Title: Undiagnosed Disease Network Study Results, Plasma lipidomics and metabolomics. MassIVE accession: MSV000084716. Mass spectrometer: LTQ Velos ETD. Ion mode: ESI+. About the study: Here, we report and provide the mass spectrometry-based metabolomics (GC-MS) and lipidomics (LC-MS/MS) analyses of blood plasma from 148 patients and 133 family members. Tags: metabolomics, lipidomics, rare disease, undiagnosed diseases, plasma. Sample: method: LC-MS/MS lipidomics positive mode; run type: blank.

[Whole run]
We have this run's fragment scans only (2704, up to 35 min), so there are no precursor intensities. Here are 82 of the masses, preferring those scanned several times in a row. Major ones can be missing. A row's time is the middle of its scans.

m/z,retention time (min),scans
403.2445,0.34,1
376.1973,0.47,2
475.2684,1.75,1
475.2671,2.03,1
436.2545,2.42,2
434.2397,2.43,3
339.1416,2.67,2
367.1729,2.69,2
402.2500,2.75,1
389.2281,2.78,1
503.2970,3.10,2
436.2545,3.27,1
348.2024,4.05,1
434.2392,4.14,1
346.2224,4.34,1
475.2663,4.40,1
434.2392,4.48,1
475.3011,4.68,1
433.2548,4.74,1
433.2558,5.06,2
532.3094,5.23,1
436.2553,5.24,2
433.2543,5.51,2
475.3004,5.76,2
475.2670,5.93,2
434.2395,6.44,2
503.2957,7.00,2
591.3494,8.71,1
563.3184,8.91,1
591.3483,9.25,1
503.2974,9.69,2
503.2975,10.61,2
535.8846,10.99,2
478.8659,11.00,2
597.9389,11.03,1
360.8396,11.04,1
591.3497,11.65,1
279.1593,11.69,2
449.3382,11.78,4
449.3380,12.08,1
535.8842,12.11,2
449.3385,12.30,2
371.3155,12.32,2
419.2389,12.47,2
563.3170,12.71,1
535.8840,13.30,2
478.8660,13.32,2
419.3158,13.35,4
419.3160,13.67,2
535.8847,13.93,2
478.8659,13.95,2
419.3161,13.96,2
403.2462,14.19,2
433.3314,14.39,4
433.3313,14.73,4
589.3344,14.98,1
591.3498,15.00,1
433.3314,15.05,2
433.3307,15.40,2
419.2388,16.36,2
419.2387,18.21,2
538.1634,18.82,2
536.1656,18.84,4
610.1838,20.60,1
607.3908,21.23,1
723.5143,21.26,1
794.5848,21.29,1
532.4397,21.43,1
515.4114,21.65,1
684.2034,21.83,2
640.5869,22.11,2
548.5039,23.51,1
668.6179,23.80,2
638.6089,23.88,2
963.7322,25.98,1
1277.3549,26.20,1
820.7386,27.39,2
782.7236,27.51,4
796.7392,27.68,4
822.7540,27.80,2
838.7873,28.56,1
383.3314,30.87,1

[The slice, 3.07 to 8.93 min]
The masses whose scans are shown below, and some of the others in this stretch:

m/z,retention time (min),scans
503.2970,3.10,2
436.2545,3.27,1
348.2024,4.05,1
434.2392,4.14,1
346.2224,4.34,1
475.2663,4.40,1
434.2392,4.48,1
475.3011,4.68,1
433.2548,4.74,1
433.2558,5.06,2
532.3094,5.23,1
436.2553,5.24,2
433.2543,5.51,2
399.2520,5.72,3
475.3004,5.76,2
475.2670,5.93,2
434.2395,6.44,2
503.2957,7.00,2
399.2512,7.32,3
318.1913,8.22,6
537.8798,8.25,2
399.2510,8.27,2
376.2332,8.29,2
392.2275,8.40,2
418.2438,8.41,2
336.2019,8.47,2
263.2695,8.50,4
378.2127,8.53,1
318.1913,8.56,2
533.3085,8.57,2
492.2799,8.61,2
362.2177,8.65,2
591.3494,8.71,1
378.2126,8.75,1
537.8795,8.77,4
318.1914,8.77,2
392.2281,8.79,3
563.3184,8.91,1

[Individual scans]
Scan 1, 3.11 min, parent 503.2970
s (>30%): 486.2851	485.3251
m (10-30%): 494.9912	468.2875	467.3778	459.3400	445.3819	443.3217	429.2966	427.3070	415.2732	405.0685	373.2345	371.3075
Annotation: Neutral losses: C2H2O3 to 429.2966.

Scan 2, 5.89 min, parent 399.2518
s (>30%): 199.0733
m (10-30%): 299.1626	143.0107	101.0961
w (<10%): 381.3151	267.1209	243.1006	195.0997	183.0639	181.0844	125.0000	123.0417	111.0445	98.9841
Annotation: Tentative: Tri(butoxyethyl)phosphate (C18H39O7P, [M+H]+), CCCCOCCOP(=O)(OCCOCCCC)OCCOCCCC, or a close isomer. Class: Organic acids and derivatives / Organic phosphoric acids and derivatives.
Peak assignments:
- 98.9841 H4O4P+
- 101.0961 C6H13O+
- 125.0000 C2H6O4P+
- 143.0107 C2H8O5P+
- 199.0733 C6H16O5P+
- 299.1626 C12H28O6P+ loss of C6H12O

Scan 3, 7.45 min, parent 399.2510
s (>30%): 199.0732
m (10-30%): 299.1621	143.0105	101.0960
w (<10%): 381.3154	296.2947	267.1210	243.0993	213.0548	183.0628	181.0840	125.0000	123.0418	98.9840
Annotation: [M+H]+ of C18H39O7P. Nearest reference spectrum Tri(butoxyethyl)phosphate, C(C)CCOCCOP(=O)(OCCOCCCC)OCCOCCCC; the fit is partial, so an isomer is as likely. Class: Organic acids and derivatives > Organic phosphoric acids and derivatives.
Peak assignments:
- 125.0000 C2H6O4P+
- 143.0105 C2H8O5P+
- 199.0732 C6H16O5P+
- 243.0993 C8H20O6P+ loss of C10H20O
- 299.1621 C12H28O6P+ loss of C6H12O

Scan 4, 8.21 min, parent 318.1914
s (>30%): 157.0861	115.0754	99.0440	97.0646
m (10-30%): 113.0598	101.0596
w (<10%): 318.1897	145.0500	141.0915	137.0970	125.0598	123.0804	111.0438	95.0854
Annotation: C15H28NO6+; most likely C15H24O6 as [M+NH4]+. No structure assigned.
Peak assignments:
- 95.0854 C7H11+
- 97.0646 C6H9O+
- 99.0440 C5H7O2+
- 101.0596 C5H9O2+
- 111.0438 C6H7O2+
- 113.0598 C6H9O2+
- 115.0754 C6H11O2+
- 123.0804 C8H11O+ loss of C7H17NO5
- 125.0598 C7H9O2+ loss of C8H19NO4
- 137.0970 C9H13O+ loss of C6H15NO5
- 141.0915 C8H13O2+ loss of C7H15NO4
- 145.0500 C6H9O4+ loss of C9H19NO2
- 157.0861 C8H13O3+ loss of C7H15NO3
- 318.1897 precursor
Candidates for C15H24O6 [M+NH4]+, with the chance of each:
- CC=COC1C(C2COC(C)(C)O2)OC2OC(C)(C)OC21 11%
- none of these 89%

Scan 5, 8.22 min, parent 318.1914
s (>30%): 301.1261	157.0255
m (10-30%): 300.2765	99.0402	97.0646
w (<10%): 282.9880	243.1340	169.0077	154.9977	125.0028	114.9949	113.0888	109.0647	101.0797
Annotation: Ion formula C15H28NO6+; adduct and structure open. A better scan would help confirm this. Some main peaks are unassigned, so the spectrum may be mixed.

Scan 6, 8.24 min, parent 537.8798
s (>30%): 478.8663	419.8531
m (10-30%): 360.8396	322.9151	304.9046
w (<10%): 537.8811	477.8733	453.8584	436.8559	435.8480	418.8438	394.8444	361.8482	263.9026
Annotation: Reads as inorganic or metal-containing ion.

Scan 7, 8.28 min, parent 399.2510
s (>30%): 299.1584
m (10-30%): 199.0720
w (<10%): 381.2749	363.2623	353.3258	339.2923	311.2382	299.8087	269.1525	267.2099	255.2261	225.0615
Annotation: Ion formula C18H40O7P+; adduct and structure open. A better scan would help confirm this. Some main peaks are unassigned, so the spectrum may be mixed.

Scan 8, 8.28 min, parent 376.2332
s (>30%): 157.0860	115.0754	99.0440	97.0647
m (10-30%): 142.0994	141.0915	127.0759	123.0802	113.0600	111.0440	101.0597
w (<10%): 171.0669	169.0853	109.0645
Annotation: Best ion formula, uncertain: C18H34NO7+. A better scan would help confirm this.
Peak assignments:
- 97.0647 C6H9O+
- 99.0440 C5H7O2+
- 101.0597 C5H9O2+
- 109.0645 C7H9O+
- 111.0440 C6H7O2+
- 113.0600 C6H9O2+
- 115.0754 C6H11O2+
- 123.0802 C8H11O+
- 127.0759 C7H11O2+
- 141.0915 C8H13O2+
- 157.0860 C8H13O3+
- 169.0853 C9H13O3+
Candidates for C18H30O7 [M+NH4]+, with the chance of each:
- CCCCCCCCCCCC(=O)OCC(O)C1OC(=O)C(O)=C1O 22%
- CCCCCCCCCCC(=O)COC1=C(O)C(=O)OC1C(O)CO 4%
- none of these 74%

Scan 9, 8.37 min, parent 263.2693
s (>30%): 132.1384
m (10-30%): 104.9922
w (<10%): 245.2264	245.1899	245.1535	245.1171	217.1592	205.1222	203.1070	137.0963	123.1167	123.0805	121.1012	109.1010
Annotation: Best ion formula, uncertain: C14H35N2O2+.
Peak assignments:
- 132.1384 C7H18NO+ loss of C7H17NO

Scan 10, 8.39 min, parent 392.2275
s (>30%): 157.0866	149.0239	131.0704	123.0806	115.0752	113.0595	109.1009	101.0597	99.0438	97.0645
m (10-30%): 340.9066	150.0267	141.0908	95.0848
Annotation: Best ion formula, uncertain: C18H34NO8+. A better scan would help confirm this.
Peak assignments:
- 95.0848 C7H11+
- 97.0645 C6H9O+
- 99.0438 C5H7O2+
- 101.0597 C5H9O2+
- 109.1009 C8H13+
- 113.0595 C6H9O2+
- 115.0752 C6H11O2+
- 123.0806 C8H11O+
- 131.0704 C6H11O3+
- 141.0908 C8H13O2+
- 149.0239 C8H5O3+
- 157.0866 C8H13O3+

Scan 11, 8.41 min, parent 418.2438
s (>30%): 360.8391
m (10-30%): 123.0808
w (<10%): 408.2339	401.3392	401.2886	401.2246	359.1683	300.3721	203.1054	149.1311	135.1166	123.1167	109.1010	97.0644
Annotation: By mass alone: 135.1166 C10H15+, 123.1167 C9H15+, 123.0808 C8H11O+, 109.1010 C8H13+.

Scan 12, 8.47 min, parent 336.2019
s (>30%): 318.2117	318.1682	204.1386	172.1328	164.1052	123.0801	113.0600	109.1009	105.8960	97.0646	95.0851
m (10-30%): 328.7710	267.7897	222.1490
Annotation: Best ion formula, uncertain: C15H30NO7+. Another ion of the same compound would help confirm this.
Peak assignments:
- 95.0851 C7H11+
- 97.0646 C6H9O+
- 109.1009 C8H13+
- 113.0600 C6H9O2+
- 123.0801 C8H11O+
- 172.1328 C9H18NO2+ loss of C6H12O5
- 204.1386 C13H18NO+
- 222.1490 C13H20NO2+

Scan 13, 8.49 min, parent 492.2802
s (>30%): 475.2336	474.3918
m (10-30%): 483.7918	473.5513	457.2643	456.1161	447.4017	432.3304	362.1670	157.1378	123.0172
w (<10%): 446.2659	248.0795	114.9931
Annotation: Ion formula C23H42NO10+; adduct and structure open. A better scan would help confirm this.

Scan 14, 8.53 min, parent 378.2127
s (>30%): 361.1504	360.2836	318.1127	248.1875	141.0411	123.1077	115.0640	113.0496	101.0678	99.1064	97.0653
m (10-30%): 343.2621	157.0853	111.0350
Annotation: By mass alone: 97.0653 C6H9O+.

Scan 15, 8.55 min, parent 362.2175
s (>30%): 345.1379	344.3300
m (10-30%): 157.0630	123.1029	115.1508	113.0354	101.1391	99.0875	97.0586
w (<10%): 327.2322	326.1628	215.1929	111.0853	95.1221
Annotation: Ion formula C17H32NO7+; adduct and structure open. A better scan would help confirm this.

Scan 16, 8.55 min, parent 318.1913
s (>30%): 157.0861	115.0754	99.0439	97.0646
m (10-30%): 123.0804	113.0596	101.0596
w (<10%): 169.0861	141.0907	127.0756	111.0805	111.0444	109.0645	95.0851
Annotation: C15H28NO6+; most likely C15H24O6 as [M+NH4]+. No structure assigned.
Peak assignments:
- 95.0851 C7H11+
- 97.0646 C6H9O+
- 99.0439 C5H7O2+
- 101.0596 C5H9O2+
- 109.0645 C7H9O+
- 111.0444 C6H7O2+
- 111.0805 C7H11O+
- 113.0596 C6H9O2+
- 115.0754 C6H11O2+
- 123.0804 C8H11O+ loss of C7H17NO5
- 141.0907 C8H13O2+ loss of C7H15NO4
- 157.0861 C8H13O3+ loss of C7H15NO3
Candidates for C15H24O6 [M+NH4]+, with the chance of each:
- CC=COC1C(C2COC(C)(C)O2)OC2OC(C)(C)OC21 11%
- none of these 89%

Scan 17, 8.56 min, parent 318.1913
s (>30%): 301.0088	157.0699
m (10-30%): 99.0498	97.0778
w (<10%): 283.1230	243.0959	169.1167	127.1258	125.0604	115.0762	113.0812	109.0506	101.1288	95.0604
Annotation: Ion formula C15H28NO6+; adduct and structure open. A better scan would help confirm this. Some main peaks are unassigned, so the spectrum may be mixed.

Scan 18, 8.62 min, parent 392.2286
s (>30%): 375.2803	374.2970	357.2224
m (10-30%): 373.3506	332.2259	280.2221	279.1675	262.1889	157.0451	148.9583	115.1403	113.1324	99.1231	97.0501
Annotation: Best ion formula, uncertain: C18H34NO8+. A better scan would help confirm this.

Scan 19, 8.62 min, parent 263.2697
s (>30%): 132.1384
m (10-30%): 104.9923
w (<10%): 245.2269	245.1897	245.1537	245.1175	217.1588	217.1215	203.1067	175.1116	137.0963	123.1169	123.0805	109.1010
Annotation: Best ion formula, uncertain: C14H35N2O2+.
Peak assignments:
- 132.1384 C7H18NO+ loss of C7H17NO

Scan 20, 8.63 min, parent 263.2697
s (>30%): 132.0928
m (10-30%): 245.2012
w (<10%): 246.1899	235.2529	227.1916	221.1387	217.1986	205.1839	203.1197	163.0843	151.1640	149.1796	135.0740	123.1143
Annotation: Best ion formula, uncertain: C14H35N2O2+. A better scan would help confirm this.

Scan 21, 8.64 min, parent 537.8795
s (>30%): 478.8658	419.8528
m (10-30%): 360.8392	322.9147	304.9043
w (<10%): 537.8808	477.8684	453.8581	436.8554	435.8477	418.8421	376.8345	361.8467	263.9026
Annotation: Reads as inorganic or metal-containing ion.

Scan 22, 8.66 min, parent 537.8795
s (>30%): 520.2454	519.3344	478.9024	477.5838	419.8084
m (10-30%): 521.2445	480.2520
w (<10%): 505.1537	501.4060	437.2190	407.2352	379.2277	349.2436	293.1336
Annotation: Reads as inorganic or metal-containing ion. A better scan would help confirm this.

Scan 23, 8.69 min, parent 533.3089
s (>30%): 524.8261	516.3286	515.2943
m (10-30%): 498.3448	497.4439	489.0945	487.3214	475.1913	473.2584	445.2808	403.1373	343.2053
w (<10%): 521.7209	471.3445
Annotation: Best ion formula, uncertain: C28H46NaO8+.

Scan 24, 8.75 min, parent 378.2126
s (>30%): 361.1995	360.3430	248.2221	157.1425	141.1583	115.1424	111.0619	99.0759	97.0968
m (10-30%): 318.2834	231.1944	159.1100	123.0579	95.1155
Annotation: Best ion formula, uncertain: C17H32NO8+. A better scan would help confirm this. Some main peaks are unassigned, so the spectrum may be mixed.

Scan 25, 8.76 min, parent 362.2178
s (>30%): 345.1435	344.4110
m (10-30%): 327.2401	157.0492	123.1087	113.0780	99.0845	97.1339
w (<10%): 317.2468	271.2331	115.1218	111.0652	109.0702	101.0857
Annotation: Ion formula C17H32NO7+; adduct and structure open. A better scan would help confirm this.

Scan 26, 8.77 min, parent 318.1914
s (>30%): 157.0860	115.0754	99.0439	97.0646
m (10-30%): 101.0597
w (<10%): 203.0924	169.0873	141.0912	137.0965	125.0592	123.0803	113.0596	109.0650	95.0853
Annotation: C15H28NO6+; most likely C15H24O6 as [M+NH4]+. No structure assigned.
Peak assignments:
- 95.0853 C7H11+
- 97.0646 C6H9O+
- 99.0439 C5H7O2+
- 101.0597 C5H9O2+
- 109.0650 C7H9O+
- 113.0596 C6H9O2+
- 115.0754 C6H11O2+
- 123.0803 C8H11O+ loss of C7H17NO5
- 125.0592 C7H9O2+ loss of C8H19NO4
- 137.0965 C9H13O+ loss of C6H15NO5
- 141.0912 C8H13O2+ loss of C7H15NO4
- 157.0860 C8H13O3+ loss of C7H15NO3
- 203.0924 C9H15O5+ loss of C6H13NO
Candidates for C15H24O6 [M+NH4]+, with the chance of each:
- CC=COC1C(C2COC(C)(C)O2)OC2OC(C)(C)OC21 11%
- none of these 89%

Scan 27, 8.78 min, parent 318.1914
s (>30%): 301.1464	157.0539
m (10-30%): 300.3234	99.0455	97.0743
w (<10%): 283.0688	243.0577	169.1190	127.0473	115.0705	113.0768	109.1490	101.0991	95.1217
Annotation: Ion formula C15H28NO6+; adduct and structure open. A better scan would help confirm this. Some main peaks are unassigned, so the spectrum may be mixed.

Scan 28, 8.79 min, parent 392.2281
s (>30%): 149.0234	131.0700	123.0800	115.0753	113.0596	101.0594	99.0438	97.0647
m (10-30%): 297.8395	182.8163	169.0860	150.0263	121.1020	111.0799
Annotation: Best ion formula, uncertain: C18H34NO8+. A better scan would help confirm this.
Peak assignments:
- 97.0647 C6H9O+
- 99.0438 C5H7O2+
- 101.0594 C5H9O2+
- 111.0799 C7H11O+
- 113.0596 C6H9O2+
- 115.0753 C6H11O2+
- 121.1020 C9H13+
- 123.0800 C8H11O+
- 131.0700 C6H11O3+
- 149.0234 C8H5O3+
- 169.0860 C9H13O3+

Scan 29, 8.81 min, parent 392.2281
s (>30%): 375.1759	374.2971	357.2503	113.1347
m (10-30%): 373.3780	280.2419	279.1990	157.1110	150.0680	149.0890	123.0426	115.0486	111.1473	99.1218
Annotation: Best ion formula, uncertain: C18H34NO8+. A better scan would help confirm this.

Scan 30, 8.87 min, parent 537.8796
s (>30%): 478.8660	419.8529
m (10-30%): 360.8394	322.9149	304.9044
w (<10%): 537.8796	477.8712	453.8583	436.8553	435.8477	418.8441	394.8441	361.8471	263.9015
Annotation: Reads as inorganic or metal-containing ion.

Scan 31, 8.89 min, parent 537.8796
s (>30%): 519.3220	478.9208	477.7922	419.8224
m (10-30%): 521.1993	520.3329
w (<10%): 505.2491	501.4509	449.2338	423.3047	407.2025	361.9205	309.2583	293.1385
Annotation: Reads as inorganic or metal-containing ion. A better scan would help confirm this.

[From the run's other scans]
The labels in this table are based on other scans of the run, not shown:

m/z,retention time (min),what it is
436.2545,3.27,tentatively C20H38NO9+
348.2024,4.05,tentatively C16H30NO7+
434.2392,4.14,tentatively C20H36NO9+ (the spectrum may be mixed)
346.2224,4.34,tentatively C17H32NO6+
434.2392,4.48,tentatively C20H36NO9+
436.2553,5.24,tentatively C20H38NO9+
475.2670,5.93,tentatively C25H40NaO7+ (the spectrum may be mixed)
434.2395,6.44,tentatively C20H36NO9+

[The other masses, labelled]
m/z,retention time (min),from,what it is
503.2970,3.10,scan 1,not assigned
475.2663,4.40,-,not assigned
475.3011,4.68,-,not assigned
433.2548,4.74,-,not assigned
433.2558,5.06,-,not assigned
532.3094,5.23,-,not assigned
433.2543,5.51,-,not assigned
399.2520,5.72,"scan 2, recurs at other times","tentatively Tri(butoxyethyl)phosphate or an isomer, C18H39O7P [M+H]+, usually a lab contaminant (perhaps background, or a peak's tail)"
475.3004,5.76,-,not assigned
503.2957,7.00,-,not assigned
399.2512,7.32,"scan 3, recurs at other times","tentatively Tri(butoxyethyl)phosphate or an isomer, C18H39O7P [M+H]+, usually a lab contaminant (perhaps background, or a peak's tail)"
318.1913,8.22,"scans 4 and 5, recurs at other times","probably C15H24O6 [M+NH4]+ (perhaps background, or a peak's tail)"
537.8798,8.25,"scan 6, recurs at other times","probably an inorganic or metal-containing ion (perhaps background, or a peak's tail)"
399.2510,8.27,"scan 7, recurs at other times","probably C18H40O7P+ (the spectrum may be mixed) (perhaps background, or a peak's tail)"
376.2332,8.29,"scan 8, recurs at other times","tentatively C18H34NO7+ (perhaps background, or a peak's tail)"
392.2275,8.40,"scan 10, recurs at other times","tentatively C18H34NO8+ (perhaps background, or a peak's tail)"
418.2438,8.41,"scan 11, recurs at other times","not assigned (perhaps background, or a peak's tail)"
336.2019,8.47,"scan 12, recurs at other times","tentatively C15H30NO7+ (perhaps background, or a peak's tail)"
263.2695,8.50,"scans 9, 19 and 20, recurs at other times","tentatively C14H35N2O2+ (perhaps background, or a peak's tail)"
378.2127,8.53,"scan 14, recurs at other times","not assigned (perhaps background, or a peak's tail)"
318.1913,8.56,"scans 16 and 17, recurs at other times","probably C15H24O6 [M+NH4]+ (perhaps background, or a peak's tail)"
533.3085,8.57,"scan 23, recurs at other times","tentatively C28H46NaO8+ (perhaps background, or a peak's tail)"
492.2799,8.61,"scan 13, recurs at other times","probably C23H42NO10+ (perhaps background, or a peak's tail)"
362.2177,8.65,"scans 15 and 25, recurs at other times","probably C17H32NO7+ (perhaps background, or a peak's tail)"
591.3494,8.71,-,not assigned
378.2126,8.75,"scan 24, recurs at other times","tentatively C17H32NO8+ (the spectrum may be mixed) (perhaps background, or a peak's tail)"
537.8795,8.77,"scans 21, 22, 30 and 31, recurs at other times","probably an inorganic or metal-containing ion (perhaps background, or a peak's tail)"
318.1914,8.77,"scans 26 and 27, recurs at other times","probably C15H24O6 [M+NH4]+ (perhaps background, or a peak's tail)"
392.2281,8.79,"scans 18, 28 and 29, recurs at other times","tentatively C18H34NO8+ (perhaps background, or a peak's tail)"
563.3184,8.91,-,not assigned